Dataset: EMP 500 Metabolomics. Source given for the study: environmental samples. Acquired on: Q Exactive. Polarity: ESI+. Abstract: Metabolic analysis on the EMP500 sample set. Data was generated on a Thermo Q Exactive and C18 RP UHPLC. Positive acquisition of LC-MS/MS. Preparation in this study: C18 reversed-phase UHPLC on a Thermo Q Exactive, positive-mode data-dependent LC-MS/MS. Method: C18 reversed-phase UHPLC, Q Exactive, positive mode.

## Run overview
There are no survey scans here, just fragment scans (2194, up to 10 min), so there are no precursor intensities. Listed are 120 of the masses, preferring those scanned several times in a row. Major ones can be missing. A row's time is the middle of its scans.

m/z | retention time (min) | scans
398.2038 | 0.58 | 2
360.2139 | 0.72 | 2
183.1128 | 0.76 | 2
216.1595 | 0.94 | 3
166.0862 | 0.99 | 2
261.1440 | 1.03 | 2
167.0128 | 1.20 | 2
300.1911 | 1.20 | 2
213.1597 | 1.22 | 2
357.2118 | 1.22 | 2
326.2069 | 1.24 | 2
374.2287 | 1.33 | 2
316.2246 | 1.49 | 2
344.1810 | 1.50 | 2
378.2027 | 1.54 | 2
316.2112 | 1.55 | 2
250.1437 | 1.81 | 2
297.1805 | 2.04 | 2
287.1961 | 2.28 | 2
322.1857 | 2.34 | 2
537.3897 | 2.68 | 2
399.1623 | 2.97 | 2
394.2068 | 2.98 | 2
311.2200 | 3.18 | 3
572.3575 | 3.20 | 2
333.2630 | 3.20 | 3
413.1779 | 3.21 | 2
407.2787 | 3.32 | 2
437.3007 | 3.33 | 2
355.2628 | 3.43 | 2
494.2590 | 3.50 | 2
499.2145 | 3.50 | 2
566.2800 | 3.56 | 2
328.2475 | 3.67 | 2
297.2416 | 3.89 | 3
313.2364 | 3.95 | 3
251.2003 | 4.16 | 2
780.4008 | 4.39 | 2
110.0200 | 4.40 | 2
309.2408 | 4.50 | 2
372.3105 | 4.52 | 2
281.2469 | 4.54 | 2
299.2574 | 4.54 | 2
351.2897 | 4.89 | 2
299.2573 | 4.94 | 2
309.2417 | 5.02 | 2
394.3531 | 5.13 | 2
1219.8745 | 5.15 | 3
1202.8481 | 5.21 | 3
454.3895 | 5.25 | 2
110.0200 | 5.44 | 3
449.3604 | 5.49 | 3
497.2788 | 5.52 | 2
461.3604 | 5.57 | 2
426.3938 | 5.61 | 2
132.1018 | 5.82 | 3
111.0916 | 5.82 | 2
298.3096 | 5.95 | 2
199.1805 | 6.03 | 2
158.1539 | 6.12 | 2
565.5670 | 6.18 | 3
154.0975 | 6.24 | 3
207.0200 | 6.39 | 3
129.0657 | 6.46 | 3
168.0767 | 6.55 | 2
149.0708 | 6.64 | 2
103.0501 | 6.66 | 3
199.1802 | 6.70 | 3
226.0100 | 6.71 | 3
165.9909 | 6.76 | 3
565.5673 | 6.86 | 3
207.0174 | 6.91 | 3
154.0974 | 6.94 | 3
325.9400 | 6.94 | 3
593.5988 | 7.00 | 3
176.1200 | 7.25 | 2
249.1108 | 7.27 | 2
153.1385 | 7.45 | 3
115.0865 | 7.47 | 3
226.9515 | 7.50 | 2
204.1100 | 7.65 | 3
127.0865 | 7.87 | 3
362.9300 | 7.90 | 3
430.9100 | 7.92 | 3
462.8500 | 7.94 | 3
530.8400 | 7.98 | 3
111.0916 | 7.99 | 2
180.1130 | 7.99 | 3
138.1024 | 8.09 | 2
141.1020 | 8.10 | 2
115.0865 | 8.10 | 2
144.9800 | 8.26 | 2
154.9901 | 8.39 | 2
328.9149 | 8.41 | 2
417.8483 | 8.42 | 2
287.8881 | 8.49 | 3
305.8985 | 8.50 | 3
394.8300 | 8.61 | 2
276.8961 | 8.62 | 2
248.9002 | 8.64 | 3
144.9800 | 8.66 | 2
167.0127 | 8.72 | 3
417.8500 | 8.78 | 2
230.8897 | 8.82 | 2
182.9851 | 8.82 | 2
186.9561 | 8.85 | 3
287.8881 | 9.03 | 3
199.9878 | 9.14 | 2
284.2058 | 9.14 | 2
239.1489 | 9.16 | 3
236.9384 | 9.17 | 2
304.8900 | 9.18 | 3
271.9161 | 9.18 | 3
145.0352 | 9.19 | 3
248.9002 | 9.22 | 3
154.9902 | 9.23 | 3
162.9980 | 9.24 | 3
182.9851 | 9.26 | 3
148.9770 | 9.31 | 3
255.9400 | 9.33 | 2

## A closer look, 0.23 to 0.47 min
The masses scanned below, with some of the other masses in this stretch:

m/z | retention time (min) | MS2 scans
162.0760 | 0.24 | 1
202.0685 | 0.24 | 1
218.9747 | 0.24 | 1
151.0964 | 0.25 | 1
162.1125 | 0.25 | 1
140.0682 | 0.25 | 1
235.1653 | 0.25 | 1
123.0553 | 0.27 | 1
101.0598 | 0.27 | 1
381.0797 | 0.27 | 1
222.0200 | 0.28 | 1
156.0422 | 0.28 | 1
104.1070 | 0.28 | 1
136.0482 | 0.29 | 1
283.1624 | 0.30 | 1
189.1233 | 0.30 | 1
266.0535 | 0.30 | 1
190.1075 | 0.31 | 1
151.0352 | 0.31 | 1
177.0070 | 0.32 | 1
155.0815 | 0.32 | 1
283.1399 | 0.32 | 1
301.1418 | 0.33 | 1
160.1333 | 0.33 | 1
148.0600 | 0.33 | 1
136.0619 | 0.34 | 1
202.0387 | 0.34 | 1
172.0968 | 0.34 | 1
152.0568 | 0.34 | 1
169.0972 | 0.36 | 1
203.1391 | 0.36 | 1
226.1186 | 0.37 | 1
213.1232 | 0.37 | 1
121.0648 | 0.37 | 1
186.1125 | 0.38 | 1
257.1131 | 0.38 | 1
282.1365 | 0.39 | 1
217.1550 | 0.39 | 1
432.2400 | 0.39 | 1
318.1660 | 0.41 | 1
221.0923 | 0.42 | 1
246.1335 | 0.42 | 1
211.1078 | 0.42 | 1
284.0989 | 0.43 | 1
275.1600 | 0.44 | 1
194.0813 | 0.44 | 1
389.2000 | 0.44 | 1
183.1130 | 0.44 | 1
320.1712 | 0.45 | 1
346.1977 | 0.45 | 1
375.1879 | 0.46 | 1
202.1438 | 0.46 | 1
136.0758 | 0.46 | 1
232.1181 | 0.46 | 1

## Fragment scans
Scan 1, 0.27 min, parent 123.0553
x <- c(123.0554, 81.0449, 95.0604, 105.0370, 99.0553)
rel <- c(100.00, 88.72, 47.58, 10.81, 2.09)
Likely imidazole propionate, O=C(O)CCc1c[nH]cn1 (C6H8N2O2, [M+H-H2O]+). (p = 0.81). Likely class: Azoles.
Chance of each structure for C6H8N2O2 [M+H-H2O]+:
- 81% imidazole propionate, O=C(O)CCc1c[nH]cn1
- 19% something else
Annotated peaks:
- m/z 123.0554 C6H7N2O+ (precursor)
- m/z 95.0604 C5H7N2+
- m/z 81.0449 C4H5N2+

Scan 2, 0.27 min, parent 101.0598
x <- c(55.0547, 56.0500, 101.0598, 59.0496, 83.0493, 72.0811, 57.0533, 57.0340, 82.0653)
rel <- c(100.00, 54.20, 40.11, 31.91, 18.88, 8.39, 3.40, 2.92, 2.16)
Composition C5H9O2+; not identified further. (p = 1.00).
Annotated peaks:
- m/z 101.0598 C5H9O2+ (precursor)
- m/z 83.0493 C5H7O+
- m/z 59.0496 C3H7O+
- m/z 55.0547 C4H7+

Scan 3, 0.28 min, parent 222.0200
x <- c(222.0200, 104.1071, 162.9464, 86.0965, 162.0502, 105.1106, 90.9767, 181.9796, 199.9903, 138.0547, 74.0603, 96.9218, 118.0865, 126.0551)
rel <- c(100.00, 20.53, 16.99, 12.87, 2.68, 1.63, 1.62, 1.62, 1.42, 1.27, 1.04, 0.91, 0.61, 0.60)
Tentative composition C5H13KNO4S+. A better scan would help confirm this. (p = 0.79).
Annotated peaks:
- m/z 222.0200 C5H13KNO4S+ (precursor)
- m/z 162.9464 C2H4KO4S+
- m/z 86.0965 C5H12N+
- m/z 74.0603 C3H8NO+

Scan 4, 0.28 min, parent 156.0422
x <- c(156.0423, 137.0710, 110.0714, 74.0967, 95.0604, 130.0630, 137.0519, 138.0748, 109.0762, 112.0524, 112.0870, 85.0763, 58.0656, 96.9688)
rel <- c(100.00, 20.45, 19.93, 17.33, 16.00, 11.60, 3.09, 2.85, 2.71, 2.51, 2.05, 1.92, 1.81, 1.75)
Tentative composition C3H11NO4P+. A better scan would help confirm this.

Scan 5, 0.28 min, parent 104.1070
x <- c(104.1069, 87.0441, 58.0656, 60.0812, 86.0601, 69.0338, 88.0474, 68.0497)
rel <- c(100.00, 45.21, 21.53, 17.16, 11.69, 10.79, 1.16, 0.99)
Composition C5H14NO+; not identified further.

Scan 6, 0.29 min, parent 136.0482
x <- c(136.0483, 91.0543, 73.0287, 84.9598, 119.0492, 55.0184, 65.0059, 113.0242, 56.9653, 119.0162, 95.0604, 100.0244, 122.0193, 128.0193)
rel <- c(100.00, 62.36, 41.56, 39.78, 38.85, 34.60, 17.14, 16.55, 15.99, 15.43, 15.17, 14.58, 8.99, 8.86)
By mass alone: 73.0287 C3H5O2+, 55.0184 C3H3O+. No confident formula. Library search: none.

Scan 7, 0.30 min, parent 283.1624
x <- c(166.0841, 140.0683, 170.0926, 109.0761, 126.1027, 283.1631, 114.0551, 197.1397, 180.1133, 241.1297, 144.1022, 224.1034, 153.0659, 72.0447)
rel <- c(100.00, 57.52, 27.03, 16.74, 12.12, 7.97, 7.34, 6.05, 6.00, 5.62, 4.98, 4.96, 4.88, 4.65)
Tentative composition C12H24N2NaO4+. Another ion of the same compound would help confirm this. (p = 0.72).
Annotated peaks:
- m/z 283.1631 C12H24N2NaO4+ (precursor)
- m/z 166.0841 C7H13NNaO2+
- m/z 153.0659 C7H9N2O2+
- m/z 144.1022 C7H14NO2+
- m/z 140.0683 C5H11NNaO2+
- m/z 114.0551 C5H8NO2+
- m/z 109.0761 C6H9N2+
- m/z 72.0447 C3H6NO+

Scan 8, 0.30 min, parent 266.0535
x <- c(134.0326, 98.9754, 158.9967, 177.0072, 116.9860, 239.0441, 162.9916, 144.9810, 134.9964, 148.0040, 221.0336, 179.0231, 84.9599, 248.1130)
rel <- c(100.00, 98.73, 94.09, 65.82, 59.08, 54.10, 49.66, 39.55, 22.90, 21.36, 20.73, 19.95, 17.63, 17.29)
Precursor loses HCN to 239.0441. No confident formula. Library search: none.

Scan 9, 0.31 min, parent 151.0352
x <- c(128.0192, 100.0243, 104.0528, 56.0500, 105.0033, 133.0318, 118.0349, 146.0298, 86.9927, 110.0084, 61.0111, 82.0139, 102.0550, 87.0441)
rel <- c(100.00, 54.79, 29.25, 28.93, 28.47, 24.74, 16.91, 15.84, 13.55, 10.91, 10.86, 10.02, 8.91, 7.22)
Reads as magnesium adduct ion (MgC5H7N2O2+). A better scan would help confirm this. (p = 0.77)

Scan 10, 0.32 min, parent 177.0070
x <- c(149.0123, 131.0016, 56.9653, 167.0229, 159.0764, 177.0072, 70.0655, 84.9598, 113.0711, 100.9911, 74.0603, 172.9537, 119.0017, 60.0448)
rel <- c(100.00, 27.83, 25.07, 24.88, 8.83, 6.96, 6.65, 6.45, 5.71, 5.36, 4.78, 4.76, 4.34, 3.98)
Reads as calcium adduct ion (CaC4H9O5+). (p = 0.83)

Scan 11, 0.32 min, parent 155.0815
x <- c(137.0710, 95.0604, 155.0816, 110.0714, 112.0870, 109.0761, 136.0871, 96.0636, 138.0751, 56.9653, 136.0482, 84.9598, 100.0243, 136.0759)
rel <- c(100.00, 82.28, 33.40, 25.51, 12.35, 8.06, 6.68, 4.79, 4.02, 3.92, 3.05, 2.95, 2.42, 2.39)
Ion C7H11N2O2+, likely [M+H]+ of C7H10N2O2; structure open. (p = 0.97).
Chance of each structure for C7H10N2O2 [M+H]+:
- 10% 3-(1-methylimidazol-4-yl)propanoic acid, Cn1cnc(CCC(=O)O)c1
- 90% something else
Annotated peaks:
- m/z 155.0816 C7H11N2O2+ (precursor)
- m/z 137.0710 C7H9N2O+
- m/z 109.0761 C6H9N2+
- m/z 95.0604 C5H7N2+

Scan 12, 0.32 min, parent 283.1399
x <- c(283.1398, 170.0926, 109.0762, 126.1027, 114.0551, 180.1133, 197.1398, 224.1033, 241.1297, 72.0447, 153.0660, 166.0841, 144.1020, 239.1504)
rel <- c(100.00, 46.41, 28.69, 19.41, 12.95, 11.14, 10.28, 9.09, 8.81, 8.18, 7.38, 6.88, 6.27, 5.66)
Ion C12H19N4O4+, likely [M+H]+ of C12H18N4O4; structure open. (p = 0.96).
Chance of each structure for C12H18N4O4 [M+H]+:
- 23% CC(=O)NCCC(=O)NC(Cc1cncn1C)C(=O)O (in silico)
- 77% something else
Annotated peaks:
- m/z 283.1398 C12H19N4O4+ (precursor)
- m/z 241.1297 C10H17N4O3+
- m/z 239.1504 C11H19N4O2+
- m/z 224.1033 C10H14N3O3+
- m/z 197.1398 C9H17N4O+
- m/z 180.1133 C9H14N3O+
- m/z 170.0926 C7H12N3O2+
- m/z 166.0841 C7H10N4O+•
- m/z 153.0660 C7H9N2O2+
- m/z 144.1020 C7H14NO2+
- m/z 126.1027 C6H12N3+
- m/z 114.0551 C5H8NO2+
- m/z 109.0762 C6H9N2+
- m/z 72.0447 C3H6NO+

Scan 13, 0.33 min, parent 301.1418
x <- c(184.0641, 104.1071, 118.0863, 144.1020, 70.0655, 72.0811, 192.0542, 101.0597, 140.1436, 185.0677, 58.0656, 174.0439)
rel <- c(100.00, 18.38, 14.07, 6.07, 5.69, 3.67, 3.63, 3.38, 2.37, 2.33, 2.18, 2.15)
By mass alone: 118.0863 C5H12NO2+, 104.1071 C5H14NO+, 70.0655 C4H8N+. Commonly read as 104.1071 (choline), though other structures fit. No confident formula. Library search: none.

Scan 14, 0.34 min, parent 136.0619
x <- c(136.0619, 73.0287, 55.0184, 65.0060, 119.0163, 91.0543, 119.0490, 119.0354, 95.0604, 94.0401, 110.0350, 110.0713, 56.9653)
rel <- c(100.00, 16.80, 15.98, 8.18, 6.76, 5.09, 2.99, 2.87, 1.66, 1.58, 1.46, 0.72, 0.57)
Tentative composition C5H6N5+.

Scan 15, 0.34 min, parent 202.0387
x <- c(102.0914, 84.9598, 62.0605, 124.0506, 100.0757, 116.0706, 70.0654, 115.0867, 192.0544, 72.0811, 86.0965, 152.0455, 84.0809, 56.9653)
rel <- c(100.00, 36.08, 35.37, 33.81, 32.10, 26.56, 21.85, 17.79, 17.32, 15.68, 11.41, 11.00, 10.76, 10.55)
Reads as calcium adduct ion (CaC6H12NO4+). A better scan would help confirm this. (p = 0.75)

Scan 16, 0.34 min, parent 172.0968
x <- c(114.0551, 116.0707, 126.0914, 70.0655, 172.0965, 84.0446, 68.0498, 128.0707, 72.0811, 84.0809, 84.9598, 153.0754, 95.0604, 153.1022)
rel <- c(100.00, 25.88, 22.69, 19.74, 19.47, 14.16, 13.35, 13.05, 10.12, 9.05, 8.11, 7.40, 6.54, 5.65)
Ion C8H14NO3+, likely [M+H]+ of C8H13NO3; structure open. (p = 0.81).
Chance of each structure for C8H13NO3 [M+H]+:
- 12% CC(=O)CC1CCC(C(=O)O)N1 (in silico)
- 88% something else
Annotated peaks:
- m/z 172.0965 C8H14NO3+ (precursor)
- m/z 128.0707 C6H10NO2+
- m/z 126.0914 C7H12NO+
- m/z 116.0707 C5H10NO2+
- m/z 114.0551 C5H8NO2+
- m/z 84.0809 C5H10N+
- m/z 84.0446 C4H6NO+
- m/z 72.0811 C4H10N+
- m/z 70.0655 C4H8N+
- m/z 68.0498 C4H6N+

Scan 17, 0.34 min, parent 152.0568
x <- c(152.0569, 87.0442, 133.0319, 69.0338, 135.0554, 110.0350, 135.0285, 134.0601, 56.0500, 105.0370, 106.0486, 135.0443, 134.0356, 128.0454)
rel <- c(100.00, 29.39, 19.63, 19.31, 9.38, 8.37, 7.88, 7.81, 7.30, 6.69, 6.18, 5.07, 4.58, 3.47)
Composition C5H6N5O+; not identified further.

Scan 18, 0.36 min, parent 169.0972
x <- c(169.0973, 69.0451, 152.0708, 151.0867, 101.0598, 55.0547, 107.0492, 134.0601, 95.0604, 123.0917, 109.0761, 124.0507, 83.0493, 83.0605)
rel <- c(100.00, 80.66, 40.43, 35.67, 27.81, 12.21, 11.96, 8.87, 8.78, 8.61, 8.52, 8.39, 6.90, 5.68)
Ion C8H13N2O2+, likely [M+H]+ of C8H12N2O2; structure open. (p = 0.95).
Chance of each structure for C8H12N2O2 [M+H]+:
- 45% 5-imidazol-1-ylpentanoic acid, O=C(O)CCCCn1ccnc1
- 3% 4-imidazol-1-ylpentanoic acid, CC(CCC(=O)O)n1ccnc1
- 52% something else
Annotated peaks:
- m/z 169.0973 C8H13N2O2+ (precursor)
- m/z 152.0708 C8H10NO2+
- m/z 151.0867 C8H11N2O+
- m/z 134.0601 C8H8NO+
- m/z 123.0917 C7H11N2+
- m/z 109.0761 C6H9N2+
- m/z 107.0492 C7H7O+
- m/z 101.0598 C5H9O2+
- m/z 95.0604 C5H7N2+
- m/z 83.0605 C4H7N2+
- m/z 83.0493 C5H7O+
- m/z 69.0451 C3H5N2+
- m/z 55.0547 C4H7+

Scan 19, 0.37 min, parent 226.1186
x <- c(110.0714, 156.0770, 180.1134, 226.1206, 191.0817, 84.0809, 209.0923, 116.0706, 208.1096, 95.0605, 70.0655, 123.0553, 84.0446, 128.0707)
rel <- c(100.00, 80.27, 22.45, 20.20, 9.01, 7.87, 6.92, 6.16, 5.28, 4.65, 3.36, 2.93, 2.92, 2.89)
Ion C10H16N3O3+, likely [M+H]+ of C10H15N3O3; structure open. (p = 0.97). Likely class: Carboxylic acids and derivatives.
Annotated peaks:
- m/z 226.1206 C10H16N3O3+ (precursor)
- m/z 209.0923 C10H13N2O3+
- m/z 191.0817 C10H11N2O2+
- m/z 180.1134 C9H14N3O+
- m/z 156.0770 C6H10N3O2+
- m/z 116.0706 C5H10NO2+
- m/z 110.0714 C5H8N3+
- m/z 95.0605 C5H7N2+
- m/z 84.0809 C5H10N+

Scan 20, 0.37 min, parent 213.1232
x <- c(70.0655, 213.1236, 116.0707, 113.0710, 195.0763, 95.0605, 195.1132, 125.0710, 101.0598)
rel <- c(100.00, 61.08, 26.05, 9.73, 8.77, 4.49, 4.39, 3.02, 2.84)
[M+H]+ of C10H16N2O3; probably Pro-Pro, O=C(O)C1CCCN1C(=O)C1CCCN1 or a near isomer. (p = 0.72). Likely class: Carboxylic acids and derivatives.
Annotated peaks:
- m/z 213.1236 C10H17N2O3+ (precursor)
- m/z 195.1132 C10H15N2O2+
- m/z 116.0707 C5H10NO2+
- m/z 113.0710 C5H9N2O+
- m/z 95.0605 C5H7N2+
- m/z 70.0655 C4H8N+

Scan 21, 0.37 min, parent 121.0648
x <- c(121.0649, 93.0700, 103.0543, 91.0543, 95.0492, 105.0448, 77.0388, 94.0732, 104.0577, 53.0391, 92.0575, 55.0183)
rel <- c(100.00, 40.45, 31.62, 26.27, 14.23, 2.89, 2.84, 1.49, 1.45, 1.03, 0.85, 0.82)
Composition C8H9O+; not identified further. (p = 1.00).
Annotated peaks:
- m/z 121.0649 C8H9O+ (precursor)
- m/z 103.0543 C8H7+
- m/z 95.0492 C6H7O+
- m/z 93.0700 C7H9+
- m/z 91.0543 C7H7+
- m/z 77.0388 C6H5+

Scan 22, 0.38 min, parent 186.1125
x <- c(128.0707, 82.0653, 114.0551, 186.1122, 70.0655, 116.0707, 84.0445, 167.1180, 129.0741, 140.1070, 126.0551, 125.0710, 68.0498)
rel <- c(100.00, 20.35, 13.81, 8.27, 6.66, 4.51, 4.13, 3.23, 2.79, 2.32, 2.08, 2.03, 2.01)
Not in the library, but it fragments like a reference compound (CCC(C)C(NC(C)CC(C)=O)C(=O)O) offset by -30.0470 = -C2H6. 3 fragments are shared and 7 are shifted. Formula C9H15NO3, [M+H]+. Treat the relationship as a lead only.
Annotated peaks:
- m/z 186.1122 C9H16NO3+ (precursor)
- m/z 140.1070 C8H14NO+
- m/z 128.0707 C6H10NO2+
- m/z 126.0551 C6H8NO2+
- m/z 116.0707 C5H10NO2+
- m/z 114.0551 C5H8NO2+
- m/z 84.0445 C4H6NO+
- m/z 82.0653 C5H8N+
- m/z 70.0655 C4H8N+
- m/z 68.0498 C4H6N+

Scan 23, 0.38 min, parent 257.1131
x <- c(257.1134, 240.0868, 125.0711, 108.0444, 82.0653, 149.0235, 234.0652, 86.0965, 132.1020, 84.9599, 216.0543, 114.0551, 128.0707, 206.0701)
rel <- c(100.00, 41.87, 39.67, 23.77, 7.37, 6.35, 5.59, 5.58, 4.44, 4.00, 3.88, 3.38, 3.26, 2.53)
[M+H]+ of C11H16N2O5; best candidate, uncertain: 1-(beta-Ribofuranosyl)-1,4-dihydronicotinamide, NC(=O)C1=CN(C2OC(CO)C(O)C2O)C=CC1. (p = 0.55).
Chance of each structure for C11H16N2O5 [M+H]+:
- 55% 1-(beta-Ribofuranosyl)-1,4-dihydronicotinamide, NC(=O)C1=CN(C2OC(CO)C(O)C2O)C=CC1
- 3% NC(=O)C1=CN(C2(O)COC(CO)C2O)C=CC1
- 42% something else
Annotated peaks:
- m/z 257.1134 C11H17N2O5+ (precursor)
- m/z 240.0868 C11H14NO5+
- m/z 149.0235 C8H5O3+
- m/z 132.1020 C6H14NO2+
- m/z 128.0707 C6H10NO2+
- m/z 125.0711 C6H9N2O+
- m/z 114.0551 C5H8NO2+
- m/z 108.0444 C6H6NO+
- m/z 86.0965 C5H12N+
- m/z 82.0653 C5H8N+

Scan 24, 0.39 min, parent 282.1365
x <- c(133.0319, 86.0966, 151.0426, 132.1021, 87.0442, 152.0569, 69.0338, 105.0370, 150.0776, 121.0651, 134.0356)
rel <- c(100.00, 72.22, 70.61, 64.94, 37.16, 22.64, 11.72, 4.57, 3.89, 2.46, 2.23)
By mass alone: 132.1021 C6H14NO2+, 87.0442 C4H7O2+, 86.0966 C5H12N+, 69.0338 C4H5O+. Commonly read as 86.0966 (leucine or isoleucine immonium), though other structures fit. Formula candidates: C11H24NO5S+ 0.31. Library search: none.

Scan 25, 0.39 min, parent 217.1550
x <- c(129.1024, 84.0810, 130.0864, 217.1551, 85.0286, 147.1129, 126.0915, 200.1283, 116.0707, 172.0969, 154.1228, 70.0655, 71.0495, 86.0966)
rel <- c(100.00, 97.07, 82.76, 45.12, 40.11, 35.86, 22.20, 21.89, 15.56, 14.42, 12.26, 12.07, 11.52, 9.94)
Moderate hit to Lys-C4:0, CCCC(=O)NC(CCCCN)C(=O)O; C10H20N2O3 as [M+H]+. The formula is firmer than the structure. Ambiguous: C4:0 N-Acyl Lysine (CCCC(=O)NCCCCC(N)C(=O)O) fits too.
Annotated peaks:
- m/z 217.1551 C10H21N2O3+ (precursor)
- m/z 200.1283 C10H18NO3+
- m/z 154.1228 C9H16NO+
- m/z 147.1129 C6H15N2O2+
- m/z 130.0864 C6H12NO2+
- m/z 129.1024 C6H13N2O+
- m/z 116.0707 C5H10NO2+
- m/z 86.0966 C5H12N+
- m/z 84.0810 C5H10N+
- m/z 71.0495 C4H7O+
- m/z 70.0655 C4H8N+

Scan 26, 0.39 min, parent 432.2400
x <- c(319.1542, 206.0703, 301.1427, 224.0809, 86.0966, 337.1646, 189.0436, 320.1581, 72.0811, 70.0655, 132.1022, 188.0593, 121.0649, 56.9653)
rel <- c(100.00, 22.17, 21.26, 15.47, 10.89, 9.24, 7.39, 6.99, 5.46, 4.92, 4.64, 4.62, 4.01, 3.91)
By mass alone: 86.0966 C5H12N+, 72.0811 C4H10N+. No confident formula. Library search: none.

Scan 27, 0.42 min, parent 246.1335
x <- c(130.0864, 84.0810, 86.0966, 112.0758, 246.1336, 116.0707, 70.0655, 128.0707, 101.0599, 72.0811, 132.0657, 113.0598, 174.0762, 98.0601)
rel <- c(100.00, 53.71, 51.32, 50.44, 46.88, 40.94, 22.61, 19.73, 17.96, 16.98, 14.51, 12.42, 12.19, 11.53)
Ion C11H20NO5+, likely [M+H]+ of C11H19NO5; structure open. (p = 0.89). Likely class: Carboxylic acids and derivatives.
Annotated peaks:
- m/z 246.1336 C11H20NO5+ (precursor)
- m/z 174.0762 C7H12NO4+
- m/z 132.0657 C5H10NO3+
- m/z 130.0864 C6H12NO2+
- m/z 128.0707 C6H10NO2+
- m/z 116.0707 C5H10NO2+
- m/z 113.0598 C6H9O2+
- m/z 112.0758 C6H10NO+
- m/z 101.0599 C5H9O2+
- m/z 98.0601 C5H8NO+
- m/z 86.0966 C5H12N+
- m/z 84.0810 C5H10N+
- m/z 72.0811 C4H10N+
- m/z 70.0655 C4H8N+

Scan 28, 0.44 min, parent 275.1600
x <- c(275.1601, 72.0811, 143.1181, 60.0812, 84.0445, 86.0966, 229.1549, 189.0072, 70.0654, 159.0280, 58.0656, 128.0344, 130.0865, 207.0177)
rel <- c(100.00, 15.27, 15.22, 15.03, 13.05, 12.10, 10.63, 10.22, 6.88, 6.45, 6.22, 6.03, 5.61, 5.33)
Ion C12H23N2O5+, likely [M+H]+ of C12H22N2O5; structure open. (p = 0.82). Likely class: Carboxylic acids and derivatives.
Annotated peaks:
- m/z 275.1601 C12H23N2O5+ (precursor)
- m/z 229.1549 C11H21N2O3+
- m/z 159.0280 C6H7O5+
- m/z 143.1181 C7H15N2O+
- m/z 130.0865 C6H12NO2+
- m/z 128.0344 C5H6NO3+
- m/z 86.0966 C5H12N+
- m/z 84.0445 C4H6NO+
- m/z 72.0811 C4H10N+
- m/z 70.0654 C4H8N+
- m/z 60.0812 C3H10N+
- m/z 58.0656 C3H8N+

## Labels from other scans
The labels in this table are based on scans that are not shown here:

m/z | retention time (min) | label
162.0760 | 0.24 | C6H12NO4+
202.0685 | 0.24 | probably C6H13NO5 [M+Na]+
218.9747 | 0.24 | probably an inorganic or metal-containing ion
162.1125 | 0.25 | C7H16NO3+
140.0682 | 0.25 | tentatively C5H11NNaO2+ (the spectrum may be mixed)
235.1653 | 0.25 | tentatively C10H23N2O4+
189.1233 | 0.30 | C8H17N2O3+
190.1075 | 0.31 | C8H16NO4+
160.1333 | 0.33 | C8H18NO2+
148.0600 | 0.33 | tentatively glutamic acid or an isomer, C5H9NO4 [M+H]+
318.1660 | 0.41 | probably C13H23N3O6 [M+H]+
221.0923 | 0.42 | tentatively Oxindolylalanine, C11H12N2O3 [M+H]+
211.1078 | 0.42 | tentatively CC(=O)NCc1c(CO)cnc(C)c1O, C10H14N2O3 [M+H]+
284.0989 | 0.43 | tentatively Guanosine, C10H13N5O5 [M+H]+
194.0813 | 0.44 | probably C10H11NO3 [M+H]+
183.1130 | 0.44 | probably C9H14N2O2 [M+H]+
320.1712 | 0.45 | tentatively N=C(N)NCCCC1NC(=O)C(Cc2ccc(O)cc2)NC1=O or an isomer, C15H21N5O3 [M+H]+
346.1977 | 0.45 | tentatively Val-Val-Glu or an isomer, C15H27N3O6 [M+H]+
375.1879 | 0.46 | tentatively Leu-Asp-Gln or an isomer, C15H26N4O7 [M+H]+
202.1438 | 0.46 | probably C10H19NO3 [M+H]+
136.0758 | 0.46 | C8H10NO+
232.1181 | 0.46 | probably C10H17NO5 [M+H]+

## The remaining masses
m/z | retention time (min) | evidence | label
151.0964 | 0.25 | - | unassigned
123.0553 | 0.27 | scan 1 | likely imidazole propionate, C6H8N2O2 [M+H-H2O]+
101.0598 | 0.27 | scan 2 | C5H9O2+
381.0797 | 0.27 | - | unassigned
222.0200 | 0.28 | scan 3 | tentatively C5H13KNO4S+
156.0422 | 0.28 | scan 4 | tentatively C3H11NO4P+
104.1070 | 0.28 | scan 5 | probably C5H14NO+
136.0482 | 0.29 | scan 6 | unassigned
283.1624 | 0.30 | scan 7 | tentatively C12H24N2NaO4+
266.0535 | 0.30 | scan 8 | unassigned
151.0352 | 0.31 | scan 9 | probably a magnesium adduct ion
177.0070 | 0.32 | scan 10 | probably a calcium adduct ion
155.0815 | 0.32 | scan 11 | probably C7H10N2O2 [M+H]+
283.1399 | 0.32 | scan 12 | probably C12H18N4O4 [M+H]+
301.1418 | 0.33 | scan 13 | unassigned
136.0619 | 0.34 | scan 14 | tentatively C5H6N5+
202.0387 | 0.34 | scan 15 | probably a calcium adduct ion
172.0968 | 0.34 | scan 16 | probably C8H13NO3 [M+H]+
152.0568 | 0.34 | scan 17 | probably C5H6N5O+
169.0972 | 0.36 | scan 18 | probably C8H12N2O2 [M+H]+
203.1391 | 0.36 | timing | probably [M+NH4]+ of the molecule that gives 186.1125 (C9H15NO3)
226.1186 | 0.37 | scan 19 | probably C10H15N3O3 [M+H]+
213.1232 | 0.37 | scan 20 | likely Pro-Pro or an isomer, C10H16N2O3 [M+H]+
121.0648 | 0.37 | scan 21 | C8H9O+
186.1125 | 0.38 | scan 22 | probably C9H15NO3 [M+H]+
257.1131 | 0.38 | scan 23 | tentatively 1-(beta-Ribofuranosyl)-1,4-dihydronicotinamide, C11H16N2O5 [M+H]+
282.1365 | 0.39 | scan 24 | unassigned
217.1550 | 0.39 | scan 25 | tentatively Lys-C4:0 or an isomer, C10H20N2O3 [M+H]+
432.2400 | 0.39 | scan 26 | unassigned
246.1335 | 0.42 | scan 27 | probably C11H19NO5 [M+H]+
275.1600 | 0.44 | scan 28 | probably C12H22N2O5 [M+H]+
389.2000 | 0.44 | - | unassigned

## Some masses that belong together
- At 0.38 min, 2 masses probably come from one molecule, C9H15NO3: 186.1125 [M+H]+ and 203.1391 [M+NH4]+.